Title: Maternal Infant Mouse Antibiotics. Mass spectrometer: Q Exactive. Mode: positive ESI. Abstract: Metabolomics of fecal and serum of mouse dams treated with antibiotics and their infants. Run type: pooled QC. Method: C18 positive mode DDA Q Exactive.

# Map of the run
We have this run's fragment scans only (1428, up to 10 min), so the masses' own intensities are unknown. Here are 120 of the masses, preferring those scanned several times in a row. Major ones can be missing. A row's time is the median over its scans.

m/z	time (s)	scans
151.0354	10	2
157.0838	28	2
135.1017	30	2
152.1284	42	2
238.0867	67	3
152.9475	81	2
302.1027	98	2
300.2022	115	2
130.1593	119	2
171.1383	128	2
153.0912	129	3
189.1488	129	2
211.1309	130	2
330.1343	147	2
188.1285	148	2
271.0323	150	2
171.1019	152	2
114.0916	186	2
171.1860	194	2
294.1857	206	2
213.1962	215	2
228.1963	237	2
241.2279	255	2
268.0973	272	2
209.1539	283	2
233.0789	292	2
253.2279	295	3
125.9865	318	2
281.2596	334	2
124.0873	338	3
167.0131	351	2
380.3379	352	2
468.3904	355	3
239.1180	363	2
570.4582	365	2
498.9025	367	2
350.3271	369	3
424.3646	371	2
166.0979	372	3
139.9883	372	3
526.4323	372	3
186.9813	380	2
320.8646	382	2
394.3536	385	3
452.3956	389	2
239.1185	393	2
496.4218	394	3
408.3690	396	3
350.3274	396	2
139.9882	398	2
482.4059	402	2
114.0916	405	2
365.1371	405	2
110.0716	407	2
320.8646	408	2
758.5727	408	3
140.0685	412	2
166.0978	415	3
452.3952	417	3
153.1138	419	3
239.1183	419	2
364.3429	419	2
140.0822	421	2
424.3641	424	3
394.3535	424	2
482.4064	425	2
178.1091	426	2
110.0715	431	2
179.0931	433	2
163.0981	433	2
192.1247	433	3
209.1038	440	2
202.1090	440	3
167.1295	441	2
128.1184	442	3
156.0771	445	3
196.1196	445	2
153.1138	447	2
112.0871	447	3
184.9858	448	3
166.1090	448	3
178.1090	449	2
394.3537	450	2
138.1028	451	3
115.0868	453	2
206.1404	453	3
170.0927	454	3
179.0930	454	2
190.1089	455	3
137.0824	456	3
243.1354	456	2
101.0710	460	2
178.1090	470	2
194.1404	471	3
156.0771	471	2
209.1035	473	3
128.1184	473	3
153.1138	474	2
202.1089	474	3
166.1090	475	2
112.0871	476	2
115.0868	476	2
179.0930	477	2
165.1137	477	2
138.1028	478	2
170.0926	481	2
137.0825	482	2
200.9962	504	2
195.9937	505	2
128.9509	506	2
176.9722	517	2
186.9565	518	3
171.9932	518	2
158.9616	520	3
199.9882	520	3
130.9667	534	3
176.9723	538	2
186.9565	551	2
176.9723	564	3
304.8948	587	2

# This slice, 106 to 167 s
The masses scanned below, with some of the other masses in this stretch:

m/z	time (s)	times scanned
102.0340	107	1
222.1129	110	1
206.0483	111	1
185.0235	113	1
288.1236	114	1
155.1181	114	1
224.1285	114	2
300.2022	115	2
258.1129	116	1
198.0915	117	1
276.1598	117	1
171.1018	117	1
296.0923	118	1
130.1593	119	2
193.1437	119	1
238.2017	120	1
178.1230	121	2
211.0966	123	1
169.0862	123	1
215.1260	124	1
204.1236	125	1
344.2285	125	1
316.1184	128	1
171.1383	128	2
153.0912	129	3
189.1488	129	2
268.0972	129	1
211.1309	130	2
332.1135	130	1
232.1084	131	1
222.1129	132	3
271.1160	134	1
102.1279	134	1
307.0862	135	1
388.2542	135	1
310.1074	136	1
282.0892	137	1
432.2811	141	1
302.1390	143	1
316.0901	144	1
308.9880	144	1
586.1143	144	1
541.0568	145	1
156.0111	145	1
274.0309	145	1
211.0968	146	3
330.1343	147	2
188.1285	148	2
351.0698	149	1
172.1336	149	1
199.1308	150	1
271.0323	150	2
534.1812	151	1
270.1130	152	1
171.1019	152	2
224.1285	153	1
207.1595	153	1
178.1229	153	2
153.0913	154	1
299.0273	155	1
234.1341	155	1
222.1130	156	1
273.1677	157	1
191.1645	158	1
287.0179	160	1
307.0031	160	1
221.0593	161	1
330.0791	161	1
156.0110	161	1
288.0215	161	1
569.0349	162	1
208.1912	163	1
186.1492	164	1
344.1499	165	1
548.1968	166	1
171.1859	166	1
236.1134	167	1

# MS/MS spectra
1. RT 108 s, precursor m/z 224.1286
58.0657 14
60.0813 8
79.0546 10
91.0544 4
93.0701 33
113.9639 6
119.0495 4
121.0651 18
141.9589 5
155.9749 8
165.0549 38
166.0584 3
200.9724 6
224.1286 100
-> Composition C12H18NO3+; not identified further.
Peak formulas, by exact mass: 224.1286: precursor; 165.0549: C9H9O3+ (loss of C3H9N); 121.0651: C8H9O+; 119.0495: C8H7O+; 93.0701: C7H9+; 91.0544: C7H7+; 79.0546: C6H7+; 60.0813: C3H10N+; 58.0657: C3H8N+

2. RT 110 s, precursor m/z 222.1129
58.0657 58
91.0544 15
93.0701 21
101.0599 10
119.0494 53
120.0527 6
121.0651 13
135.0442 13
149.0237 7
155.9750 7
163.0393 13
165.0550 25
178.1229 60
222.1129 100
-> Composition C12H16NO3+; not identified further.
Peak formulas, by exact mass: 222.1129: precursor; 178.1229: C11H16NO+ (loss of CO2); 165.0550: C9H9O3+ (loss of C3H7N); 163.0393: C9H7O3+ (loss of C3H9N); 149.0237: C8H5O3+ (loss of C4H11N); 135.0442: C8H7O2+ (loss of C4H9NO); 121.0651: C8H9O+; 119.0494: C8H7O+; 101.0599: C5H9O2+; 93.0701: C7H9+; 91.0544: C7H7+; 58.0657: C3H8N+

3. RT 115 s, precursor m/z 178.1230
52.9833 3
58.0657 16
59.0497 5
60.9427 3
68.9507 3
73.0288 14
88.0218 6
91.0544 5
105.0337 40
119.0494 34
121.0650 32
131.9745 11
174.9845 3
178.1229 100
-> Composition C11H16NO+; not identified further.
Peak formulas, by exact mass: 178.1229: precursor; 121.0650: C8H9O+ (loss of C3H7N); 119.0494: C8H7O+ (loss of C3H9N); 105.0337: C7H5O+ (loss of C4H11N); 91.0544: C7H7+ (loss of C4H9NO); 59.0497: C3H7O+; 58.0657: C3H8N+

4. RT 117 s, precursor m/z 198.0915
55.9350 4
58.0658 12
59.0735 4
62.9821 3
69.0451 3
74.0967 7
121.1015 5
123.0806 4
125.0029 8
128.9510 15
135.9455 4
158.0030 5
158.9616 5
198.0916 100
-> Low-mass fragments fit 121.1015 C9H13+, 74.0967 C4H12N+, 58.0658 C3H8N+.

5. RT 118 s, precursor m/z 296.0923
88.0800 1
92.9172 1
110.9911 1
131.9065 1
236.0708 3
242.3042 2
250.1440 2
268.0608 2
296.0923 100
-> Ion formula probably C17H14NO4+.

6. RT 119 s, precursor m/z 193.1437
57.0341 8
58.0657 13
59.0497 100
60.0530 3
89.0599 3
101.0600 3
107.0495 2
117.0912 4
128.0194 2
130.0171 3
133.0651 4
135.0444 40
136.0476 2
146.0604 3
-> C9H21O4+; most likely C9H20O4 as [M+H]+. No structure assigned. Likely class: Organooxygen compounds.
Structure candidates for C9H20O4 [M+H]+, most likely first: 2-[2-(2-hydroxypropoxy)propoxy]propan-1-ol, CC(O)COC(C)COC(C)CO (34%); 3-[3-(3-hydroxypropoxy)propoxy]propan-1-ol, OCCCOCCCOCCCO (28%); 1-[2-(2-hydroxypropoxy)propoxy]propan-2-ol, CC(O)COCC(C)OCC(C)O (5%); something else (33%)
Peak formulas, by exact mass: 117.0912: C6H13O2+ (loss of C3H8O2); 59.0497: C3H7O+; 57.0341: C3H5O+

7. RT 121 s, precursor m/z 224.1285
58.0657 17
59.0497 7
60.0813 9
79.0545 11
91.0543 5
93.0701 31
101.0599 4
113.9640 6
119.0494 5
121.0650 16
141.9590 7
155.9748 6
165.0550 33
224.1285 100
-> Composition C12H18NO3+; not identified further.
Peak formulas, by exact mass: 224.1285: precursor; 165.0550: C9H9O3+ (loss of C3H9N); 121.0650: C8H9O+; 119.0494: C8H7O+; 101.0599: C5H9O2+; 93.0701: C7H9+; 91.0543: C7H7+; 79.0545: C6H7+; 60.0813: C3H10N+; 59.0497: C3H7O+; 58.0657: C3H8N+

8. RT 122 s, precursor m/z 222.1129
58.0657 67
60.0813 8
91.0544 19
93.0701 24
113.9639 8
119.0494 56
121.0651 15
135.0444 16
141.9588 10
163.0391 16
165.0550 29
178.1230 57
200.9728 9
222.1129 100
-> Composition C12H16NO3+; not identified further.
Peak formulas, by exact mass: 222.1129: precursor; 178.1230: C11H16NO+ (loss of CO2); 165.0550: C9H9O3+ (loss of C3H7N); 163.0391: C9H7O3+ (loss of C3H9N); 135.0444: C8H7O2+ (loss of C4H9NO); 121.0651: C8H9O+; 119.0494: C8H7O+; 93.0701: C7H9+; 91.0544: C7H7+; 60.0813: C3H10N+; 58.0657: C3H8N+

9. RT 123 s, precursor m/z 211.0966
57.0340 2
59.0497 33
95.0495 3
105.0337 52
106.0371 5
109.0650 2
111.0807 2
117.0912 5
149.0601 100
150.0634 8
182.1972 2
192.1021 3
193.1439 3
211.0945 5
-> C11H15O4+; most likely C11H14O4 as [M+H]+. No structure assigned.
Structure candidates for C11H14O4 [M+H]+, most likely first: 2-(2-Hydroxyethoxy)ethyl benzoate, O=C(OCCOCCO)c1ccccc1 (56%); something else (44%)
Peak formulas, by exact mass: 211.0945: precursor; 149.0601: C9H9O2+ (loss of C2H6O2); 105.0337: C7H5O+; 59.0497: C3H7O+

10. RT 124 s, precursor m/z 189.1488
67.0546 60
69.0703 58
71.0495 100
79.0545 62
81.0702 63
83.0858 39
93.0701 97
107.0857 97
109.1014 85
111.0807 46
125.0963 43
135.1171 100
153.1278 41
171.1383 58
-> C10H21O3+; most likely C10H20O3 as [M+H]+. No structure assigned.
Peak formulas, by exact mass: 171.1383: C10H19O2+ (loss of H2O); 153.1278: C10H17O+ (loss of 2 H2O); 135.1171: C10H15+ (loss of 3 H2O); 125.0963: C8H13O+; 111.0807: C7H11O+; 109.1014: C8H13+; 107.0857: C8H11+; 93.0701: C7H9+; 83.0858: C6H11+; 81.0702: C6H9+; 79.0545: C6H7+; 71.0495: C4H7O+; 69.0703: C5H9+; 67.0546: C5H7+

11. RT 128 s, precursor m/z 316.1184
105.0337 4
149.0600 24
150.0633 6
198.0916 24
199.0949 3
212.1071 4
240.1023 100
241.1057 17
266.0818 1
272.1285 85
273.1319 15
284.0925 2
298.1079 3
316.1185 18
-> Ion formula probably C17H18NO5+.
Peak formulas, by exact mass: 316.1185: precursor; 272.1285: C16H18NO3+ (loss of CO2); 240.1023: C15H14NO2+ (loss of C2H4O3); 212.1071: C14H14NO+; 198.0916: C13H12NO+; 149.0600: C9H9O2+

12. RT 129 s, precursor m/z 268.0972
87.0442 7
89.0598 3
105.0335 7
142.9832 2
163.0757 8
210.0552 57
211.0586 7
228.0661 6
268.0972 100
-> Composition C16H14NO3+; not identified further.
Peak formulas, by exact mass: 268.0972: precursor; 228.0661: C13H10NO3+ (loss of C3H4); 210.0552: C13H8NO2+ (loss of C3H6O); 163.0757: C10H11O2+; 105.0335: C7H5O+; 87.0442: C4H7O2+

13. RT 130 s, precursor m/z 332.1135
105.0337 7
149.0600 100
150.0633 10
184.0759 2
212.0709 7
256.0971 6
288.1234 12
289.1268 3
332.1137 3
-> Ion formula probably C17H18NO6+.
Peak formulas, by exact mass: 332.1137: precursor; 288.1234: C16H18NO4+ (loss of CO2); 256.0971: C15H14NO3+ (loss of C2H4O3); 212.0709: C13H10NO2+; 149.0600: C9H9O2+; 105.0337: C7H5O+

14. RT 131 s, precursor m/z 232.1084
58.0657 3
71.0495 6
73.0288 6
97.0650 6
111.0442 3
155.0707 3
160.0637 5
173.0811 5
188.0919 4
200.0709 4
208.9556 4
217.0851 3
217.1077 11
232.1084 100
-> Ion formula probably C12H14N3O2+. This ion alone may not settle the call.

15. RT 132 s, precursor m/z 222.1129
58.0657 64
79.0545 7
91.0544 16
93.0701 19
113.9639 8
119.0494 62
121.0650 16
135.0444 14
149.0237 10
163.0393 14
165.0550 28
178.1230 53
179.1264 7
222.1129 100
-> Composition C12H16NO3+; not identified further.
Peak formulas, by exact mass: 222.1129: precursor; 178.1230: C11H16NO+ (loss of CO2); 165.0550: C9H9O3+ (loss of C3H7N); 163.0393: C9H7O3+ (loss of C3H9N); 149.0237: C8H5O3+ (loss of C4H11N); 135.0444: C8H7O2+ (loss of C4H9NO); 121.0650: C8H9O+; 119.0494: C8H7O+; 93.0701: C7H9+; 91.0544: C7H7+; 79.0545: C6H7+; 58.0657: C3H8N+

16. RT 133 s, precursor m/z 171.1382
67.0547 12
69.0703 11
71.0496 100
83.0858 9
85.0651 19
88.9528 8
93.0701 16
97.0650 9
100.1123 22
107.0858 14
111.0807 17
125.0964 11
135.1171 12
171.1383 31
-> Appears at about the same time as scan 10, and the two masses fit one molecule, C10H20O3, as [M+H]+ there and [M+H-H2O]+ here. The ion is then C10H19O2+.
Peak formulas, by exact mass: 171.1383: precursor; 135.1171: C10H15+ (loss of 2 H2O); 125.0964: C8H13O+ (loss of C2H6O); 111.0807: C7H11O+ (loss of C3H8O); 107.0858: C8H11+; 97.0650: C6H9O+ (loss of C4H10O); 93.0701: C7H9+; 85.0651: C5H9O+ (loss of C5H10O); 83.0858: C6H11+ (loss of C4H8O2); 71.0496: C4H7O+; 69.0703: C5H9+; 67.0547: C5H7+

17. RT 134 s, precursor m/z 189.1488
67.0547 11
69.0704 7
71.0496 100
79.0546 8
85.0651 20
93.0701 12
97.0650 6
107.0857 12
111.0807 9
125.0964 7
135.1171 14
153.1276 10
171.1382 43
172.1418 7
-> C10H21O3+; most likely C10H20O3 as [M+H]+. No structure assigned.
Structure candidates for C10H20O3 [M+H]+, most likely first: 10-Hydroxydecanoic acid, O=C(O)CCCCCCCCCO (6%); 2,6-Dimethyl-7-octene-2,3,6-triol, C=CC(C)(O)CCC(O)C(C)(C)O (4%); something else (90%)
Peak formulas, by exact mass: 171.1382: C10H19O2+ (loss of H2O); 153.1276: C10H17O+ (loss of 2 H2O); 135.1171: C10H15+ (loss of 3 H2O); 125.0964: C8H13O+; 111.0807: C7H11O+; 107.0857: C8H11+; 97.0650: C6H9O+; 93.0701: C7H9+; 85.0651: C5H9O+; 79.0546: C6H7+; 71.0496: C4H7O+; 69.0704: C5H9+; 67.0547: C5H7+

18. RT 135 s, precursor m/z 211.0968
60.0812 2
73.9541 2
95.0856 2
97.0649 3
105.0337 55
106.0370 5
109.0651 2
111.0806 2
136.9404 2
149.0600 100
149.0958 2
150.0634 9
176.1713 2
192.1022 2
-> C11H15O4+; most likely C11H14O4 as [M+H]+. No structure assigned. Likely class: Benzene and substituted derivatives.
Structure candidates for C11H14O4 [M+H]+, most likely first: 2-(2-Hydroxyethoxy)ethyl benzoate, O=C(OCCOCCO)c1ccccc1 (56%); something else (44%)
Peak formulas, by exact mass: 149.0600: C9H9O2+ (loss of C2H6O2); 105.0337: C7H5O+

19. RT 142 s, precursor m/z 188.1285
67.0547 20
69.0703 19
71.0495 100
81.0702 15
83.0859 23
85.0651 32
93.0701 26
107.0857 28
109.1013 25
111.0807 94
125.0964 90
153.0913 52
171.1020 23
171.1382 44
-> C9H18NO3+; most likely C9H14O3 as [M+NH4]+. No structure assigned.
Peak formulas, by exact mass: 171.1020: C9H15O3+ (loss of NH3); 153.0913: C9H13O2+ (loss of H2O + NH3); 125.0964: C8H13O+ (loss of CH5NO2); 111.0807: C7H11O+ (loss of C2H7NO2); 109.1013: C8H13+ (loss of CH5NO3); 107.0857: C8H11+; 93.0701: C7H9+; 85.0651: C5H9O+; 83.0859: C6H11+; 81.0702: C6H9+; 71.0495: C4H7O+; 69.0703: C5H9+; 67.0547: C5H7+

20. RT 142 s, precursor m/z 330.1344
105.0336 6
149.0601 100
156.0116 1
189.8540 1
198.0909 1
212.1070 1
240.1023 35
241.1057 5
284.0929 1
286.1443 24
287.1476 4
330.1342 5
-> Ion formula probably C18H20NO5+.
Peak formulas, by exact mass: 330.1342: precursor; 286.1443: C17H20NO3+ (loss of CO2); 240.1023: C15H14NO2+ (loss of C3H6O3); 149.0601: C9H9O2+; 105.0336: C7H5O+

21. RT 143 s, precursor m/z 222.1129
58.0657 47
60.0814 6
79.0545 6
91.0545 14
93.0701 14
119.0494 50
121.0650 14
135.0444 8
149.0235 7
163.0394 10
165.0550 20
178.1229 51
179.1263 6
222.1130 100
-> Composition C12H16NO3+; not identified further.
Peak formulas, by exact mass: 222.1130: precursor; 178.1229: C11H16NO+ (loss of CO2); 165.0550: C9H9O3+ (loss of C3H7N); 163.0394: C9H7O3+ (loss of C3H9N); 149.0235: C8H5O3+ (loss of C4H11N); 135.0444: C8H7O2+ (loss of C4H9NO); 121.0650: C8H9O+; 119.0494: C8H7O+; 93.0701: C7H9+; 91.0545: C7H7+; 79.0545: C6H7+; 60.0814: C3H10N+; 58.0657: C3H8N+

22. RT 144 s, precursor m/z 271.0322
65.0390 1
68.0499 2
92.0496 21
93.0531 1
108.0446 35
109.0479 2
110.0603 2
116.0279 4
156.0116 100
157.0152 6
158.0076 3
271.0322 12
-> Neutral formula C9H10N4O2S2 ([M+H]+); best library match sulfamethizole, SMILES Cc1nnc(NS(=O)(=O)c2ccc(N)cc2)s1.
Peak formulas, by exact mass: 271.0322: precursor; 156.0116: C6H6NO2S+; 116.0279: C3H6N3S+; 108.0446: C6H6NO+; 92.0496: C6H6N+

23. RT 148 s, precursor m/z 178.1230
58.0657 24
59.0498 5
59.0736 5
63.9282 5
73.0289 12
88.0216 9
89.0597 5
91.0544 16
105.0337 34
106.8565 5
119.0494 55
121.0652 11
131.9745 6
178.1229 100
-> Composition C11H16NO+; not identified further.
Peak formulas, by exact mass: 178.1229: precursor; 121.0652: C8H9O+ (loss of C3H7N); 119.0494: C8H7O+ (loss of C3H9N); 105.0337: C7H5O+ (loss of C4H11N); 91.0544: C7H7+ (loss of C4H9NO); 59.0498: C3H7O+; 58.0657: C3H8N+

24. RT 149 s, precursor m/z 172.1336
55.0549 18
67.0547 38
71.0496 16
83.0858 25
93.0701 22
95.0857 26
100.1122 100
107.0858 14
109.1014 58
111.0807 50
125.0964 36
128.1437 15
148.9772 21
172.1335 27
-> Composition C9H18NO2+; not identified further.
Peak formulas, by exact mass: 172.1335: precursor; 125.0964: C8H13O+ (loss of CH5NO); 111.0807: C7H11O+ (loss of C2H7NO); 109.1014: C8H13+ (loss of CH5NO2); 107.0858: C8H11+; 95.0857: C7H11+ (loss of C2H7NO2); 93.0701: C7H9+; 83.0858: C6H11+ (loss of C3H7NO2); 71.0496: C4H7O+; 67.0547: C5H7+; 55.0549: C4H7+

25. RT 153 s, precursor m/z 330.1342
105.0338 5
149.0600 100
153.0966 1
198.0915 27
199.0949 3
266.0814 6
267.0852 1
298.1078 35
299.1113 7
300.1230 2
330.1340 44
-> Ion formula probably C18H20NO5+.
Peak formulas, by exact mass: 330.1340: precursor; 298.1078: C17H16NO4+ (loss of CH4O); 266.0814: C16H12NO3+; 198.0915: C13H12NO+; 149.0600: C9H9O2+; 105.0338: C7H5O+

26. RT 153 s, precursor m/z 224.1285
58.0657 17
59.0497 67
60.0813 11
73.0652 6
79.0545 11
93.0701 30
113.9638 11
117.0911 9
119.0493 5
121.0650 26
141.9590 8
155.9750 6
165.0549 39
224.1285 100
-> Composition C12H18NO3+; not identified further.
Peak formulas, by exact mass: 224.1285: precursor; 165.0549: C9H9O3+ (loss of C3H9N); 121.0650: C8H9O+; 119.0493: C8H7O+; 117.0911: C6H13O2+; 93.0701: C7H9+; 79.0545: C6H7+; 73.0652: C4H9O+; 60.0813: C3H10N+; 59.0497: C3H7O+; 58.0657: C3H8N+

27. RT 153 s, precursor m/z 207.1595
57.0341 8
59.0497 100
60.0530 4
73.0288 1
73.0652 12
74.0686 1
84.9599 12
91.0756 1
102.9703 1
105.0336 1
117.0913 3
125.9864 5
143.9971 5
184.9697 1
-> C10H23O4+; most likely C10H22O4 as [M+H]+. No structure assigned. Likely class: Organooxygen compounds.
Peak formulas, by exact mass: 73.0652: C4H9O+; 59.0497: C3H7O+; 57.0341: C3H5O+

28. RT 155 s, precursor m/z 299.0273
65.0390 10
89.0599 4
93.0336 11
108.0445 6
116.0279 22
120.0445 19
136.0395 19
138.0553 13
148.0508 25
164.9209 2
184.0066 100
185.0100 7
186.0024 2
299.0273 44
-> Level 3: related to the [M+H]+ ion of sulfamethizole, Cc1nnc(NS(=O)(=O)c2ccc(N)cc2)s1, with +CO (+27.9949 Da). Formula C10H10N4O3S2, [M+H]+. The link is tentative.
Peak formulas, by exact mass: 299.0273: precursor; 184.0066: C7H6NO3S+; 148.0508: C7H6N3O+; 138.0553: C7H8NO2+; 136.0395: C7H6NO2+; 120.0445: C7H6NO+; 116.0279: C3H6N3S+; 108.0445: C6H6NO+; 93.0336: C6H5O+; 65.0390: C5H5+

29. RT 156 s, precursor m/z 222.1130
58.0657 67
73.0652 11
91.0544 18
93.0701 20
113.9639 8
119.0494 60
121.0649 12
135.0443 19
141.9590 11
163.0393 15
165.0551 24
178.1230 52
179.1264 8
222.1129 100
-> Composition C12H16NO3+; not identified further.
Peak formulas, by exact mass: 222.1129: precursor; 178.1230: C11H16NO+ (loss of CO2); 165.0551: C9H9O3+ (loss of C3H7N); 163.0393: C9H7O3+ (loss of C3H9N); 135.0443: C8H7O2+ (loss of C4H9NO); 121.0649: C8H9O+; 119.0494: C8H7O+; 93.0701: C7H9+; 91.0544: C7H7+; 73.0652: C4H9O+; 58.0657: C3H8N+

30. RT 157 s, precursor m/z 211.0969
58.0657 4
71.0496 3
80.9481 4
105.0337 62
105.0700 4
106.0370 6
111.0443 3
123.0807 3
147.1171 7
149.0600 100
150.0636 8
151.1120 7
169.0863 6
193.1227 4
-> C11H15O4+; most likely C11H14O4 as [M+H]+. No structure assigned. Likely class: Benzene and substituted derivatives.
Structure candidates for C11H14O4 [M+H]+, most likely first: 2-(2-Hydroxyethoxy)ethyl benzoate, O=C(OCCOCCO)c1ccccc1 (55%); something else (45%)
Peak formulas, by exact mass: 169.0863: C9H13O3+ (loss of C2H2O); 149.0600: C9H9O2+ (loss of C2H6O2); 105.0337: C7H5O+

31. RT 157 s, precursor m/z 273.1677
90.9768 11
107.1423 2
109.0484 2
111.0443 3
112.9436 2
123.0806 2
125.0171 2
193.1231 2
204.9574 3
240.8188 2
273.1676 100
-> Ion formula probably C12H26NaO5+. This ion alone may not settle the call.

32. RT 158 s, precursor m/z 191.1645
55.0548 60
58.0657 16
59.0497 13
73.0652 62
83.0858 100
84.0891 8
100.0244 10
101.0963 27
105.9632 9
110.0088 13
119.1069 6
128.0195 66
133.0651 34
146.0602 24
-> C10H23O3+; most likely C10H22O3 as [M+H]+. No structure assigned.
Peak formulas, by exact mass: 119.1069: C6H15O2+ (loss of C4H8O); 101.0963: C6H13O+ (loss of C4H10O2); 83.0858: C6H11+; 73.0652: C4H9O+; 59.0497: C3H7O+; 55.0548: C4H7+

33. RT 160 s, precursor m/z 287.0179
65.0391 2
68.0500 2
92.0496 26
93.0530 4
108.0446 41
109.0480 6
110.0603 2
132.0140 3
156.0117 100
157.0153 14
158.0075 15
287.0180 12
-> Low-mass fragments fit 108.0446 C6H6NO+.

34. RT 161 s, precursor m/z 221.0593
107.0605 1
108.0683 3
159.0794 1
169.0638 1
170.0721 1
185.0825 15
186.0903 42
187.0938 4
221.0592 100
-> C10H10ClN4+; most likely C10H9ClN4 as [M+H]+. No structure assigned.
Structure candidates for C10H9ClN4 [M+H]+, most likely first: 4-N-(6-chloropyridazin-3-yl)benzene-1,4-diamine, Nc1ccc(Nc2ccc(Cl)nn2)cc1 (29%); 4-N-(5-chloropyrimidin-2-yl)benzene-1,4-diamine, Nc1ccc(Nc2ncc(Cl)cn2)cc1 (4%); Nc1ccc(Nc2nccc(Cl)n2)cc1 (in silico) (3%); something else (64%)
Peak formulas, by exact mass: 221.0592: precursor; 186.0903: C10H10N4+•; 185.0825: C10H9N4+ (loss of HCl)

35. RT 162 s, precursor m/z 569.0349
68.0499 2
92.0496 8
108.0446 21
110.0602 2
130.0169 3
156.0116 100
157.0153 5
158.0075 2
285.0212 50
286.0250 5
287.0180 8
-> Composition C20H19Cl2N8O4S2+; not identified further. Likely class: Benzene and substituted derivatives.
Peak formulas, by exact mass: 108.0446: C6H6NO+; 92.0496: C6H6N+

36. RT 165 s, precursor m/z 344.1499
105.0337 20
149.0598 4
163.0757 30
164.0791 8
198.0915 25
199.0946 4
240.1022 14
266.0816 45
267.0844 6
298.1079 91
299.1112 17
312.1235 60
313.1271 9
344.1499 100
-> C19H22NO5+; most likely C19H21NO5 as [M+H]+. No structure assigned.
Peak formulas, by exact mass: 344.1499: precursor; 312.1235: C18H18NO4+ (loss of CH4O); 298.1079: C17H16NO4+ (loss of C2H6O); 266.0816: C16H12NO3+; 240.1022: C15H14NO2+; 198.0915: C13H12NO+; 163.0757: C10H11O2+; 149.0598: C9H9O2+; 105.0337: C7H5O+

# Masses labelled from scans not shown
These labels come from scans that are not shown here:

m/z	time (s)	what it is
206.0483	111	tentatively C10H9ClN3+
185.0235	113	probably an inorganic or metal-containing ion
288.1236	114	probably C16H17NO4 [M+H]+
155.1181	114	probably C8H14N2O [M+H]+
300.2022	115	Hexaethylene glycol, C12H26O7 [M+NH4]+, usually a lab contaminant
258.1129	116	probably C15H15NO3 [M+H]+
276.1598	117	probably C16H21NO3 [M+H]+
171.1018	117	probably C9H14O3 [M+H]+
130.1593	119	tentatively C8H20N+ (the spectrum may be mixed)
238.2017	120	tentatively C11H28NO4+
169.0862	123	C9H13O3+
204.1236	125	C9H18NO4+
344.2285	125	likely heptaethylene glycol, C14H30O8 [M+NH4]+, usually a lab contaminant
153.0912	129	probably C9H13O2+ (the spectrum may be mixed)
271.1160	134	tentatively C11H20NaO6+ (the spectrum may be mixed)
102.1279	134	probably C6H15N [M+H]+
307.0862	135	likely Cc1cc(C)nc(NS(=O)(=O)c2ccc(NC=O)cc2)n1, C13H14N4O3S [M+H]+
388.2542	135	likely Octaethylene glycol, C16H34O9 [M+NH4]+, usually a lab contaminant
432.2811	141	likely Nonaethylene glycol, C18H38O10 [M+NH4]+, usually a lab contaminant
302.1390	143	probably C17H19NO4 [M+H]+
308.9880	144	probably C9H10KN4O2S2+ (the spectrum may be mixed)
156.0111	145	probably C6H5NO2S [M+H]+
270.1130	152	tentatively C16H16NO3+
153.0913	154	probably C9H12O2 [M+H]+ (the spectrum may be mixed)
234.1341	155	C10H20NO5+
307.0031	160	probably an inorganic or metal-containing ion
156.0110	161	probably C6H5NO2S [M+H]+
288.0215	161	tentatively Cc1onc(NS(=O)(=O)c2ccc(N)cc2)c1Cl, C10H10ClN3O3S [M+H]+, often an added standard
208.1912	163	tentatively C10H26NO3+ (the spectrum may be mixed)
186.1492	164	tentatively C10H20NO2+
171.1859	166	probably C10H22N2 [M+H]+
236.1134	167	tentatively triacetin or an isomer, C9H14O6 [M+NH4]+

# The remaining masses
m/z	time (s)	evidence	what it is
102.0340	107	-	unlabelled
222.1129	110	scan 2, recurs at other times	C12H16NO3+ (perhaps background, or a peak's tail)
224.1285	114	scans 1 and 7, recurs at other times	C12H18NO3+ (perhaps background, or a peak's tail)
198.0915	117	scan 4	unlabelled
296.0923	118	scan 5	tentatively C17H14NO4+
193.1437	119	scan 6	probably C9H20O4 [M+H]+
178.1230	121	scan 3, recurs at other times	C11H16NO+ (perhaps background, or a peak's tail)
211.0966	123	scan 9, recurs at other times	probably C11H14O4 [M+H]+ (perhaps background, or a peak's tail)
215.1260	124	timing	probably [M+Na]+ of the molecule that gives 193.1437 (C9H20O4)
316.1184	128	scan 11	tentatively C17H18NO5+
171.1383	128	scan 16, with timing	probably [M+H-H2O]+ of the molecule that gives 189.1488 (C10H20O3)
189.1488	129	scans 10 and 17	probably C10H20O3 [M+H]+
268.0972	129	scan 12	C16H14NO3+
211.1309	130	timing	probably [M+Na]+ of the molecule that gives 189.1488 (C10H20O3)
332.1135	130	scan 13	tentatively C17H18NO6+
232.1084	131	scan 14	tentatively C12H14N3O2+
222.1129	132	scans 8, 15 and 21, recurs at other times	C12H16NO3+ (perhaps background, or a peak's tail)
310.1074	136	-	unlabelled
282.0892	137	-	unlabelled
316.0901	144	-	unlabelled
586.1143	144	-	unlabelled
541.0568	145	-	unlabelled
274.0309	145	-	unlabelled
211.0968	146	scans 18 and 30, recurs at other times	probably C11H14O4 [M+H]+ (perhaps background, or a peak's tail)
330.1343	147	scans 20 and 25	tentatively C18H20NO5+
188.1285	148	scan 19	probably C9H14O3 [M+NH4]+
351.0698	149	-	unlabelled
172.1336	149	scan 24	C9H18NO2+
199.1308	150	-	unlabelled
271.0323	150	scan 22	putatively sulfamethizole, C9H10N4O2S2 [M+H]+, often an added standard
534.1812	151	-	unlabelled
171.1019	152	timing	probably [M+H]+ of the molecule that gives 188.1285 (C9H14O3)
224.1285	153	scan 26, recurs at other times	C12H18NO3+ (perhaps background, or a peak's tail)
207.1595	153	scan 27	probably C10H22O4 [M+H]+
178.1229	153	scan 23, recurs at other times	C11H16NO+ (perhaps background, or a peak's tail)
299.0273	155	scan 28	probably C10H10N4O3S2 [M+H]+
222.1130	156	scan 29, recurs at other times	C12H16NO3+ (perhaps background, or a peak's tail)
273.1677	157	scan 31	tentatively C12H26NaO5+
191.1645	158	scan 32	probably C10H22O3 [M+H]+
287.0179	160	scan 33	unlabelled
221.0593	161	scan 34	probably C10H9ClN4 [M+H]+
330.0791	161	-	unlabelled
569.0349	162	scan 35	C20H19Cl2N8O4S2+
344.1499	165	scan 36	probably C19H21NO5 [M+H]+
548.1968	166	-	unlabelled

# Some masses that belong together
- At 119 s, 2 masses probably come from one molecule, C9H20O4: 193.1437 [M+H]+ and 215.1260 [M+Na]+.
- At 129 s, 3 masses probably come from one molecule, C10H20O3: 189.1488 [M+H]+, 211.1309 [M+Na]+ and 171.1383 [M+H-H2O]+.
- At 148 s, 2 masses probably come from one molecule, C9H14O3: 188.1285 [M+NH4]+ and 171.1019 [M+H]+.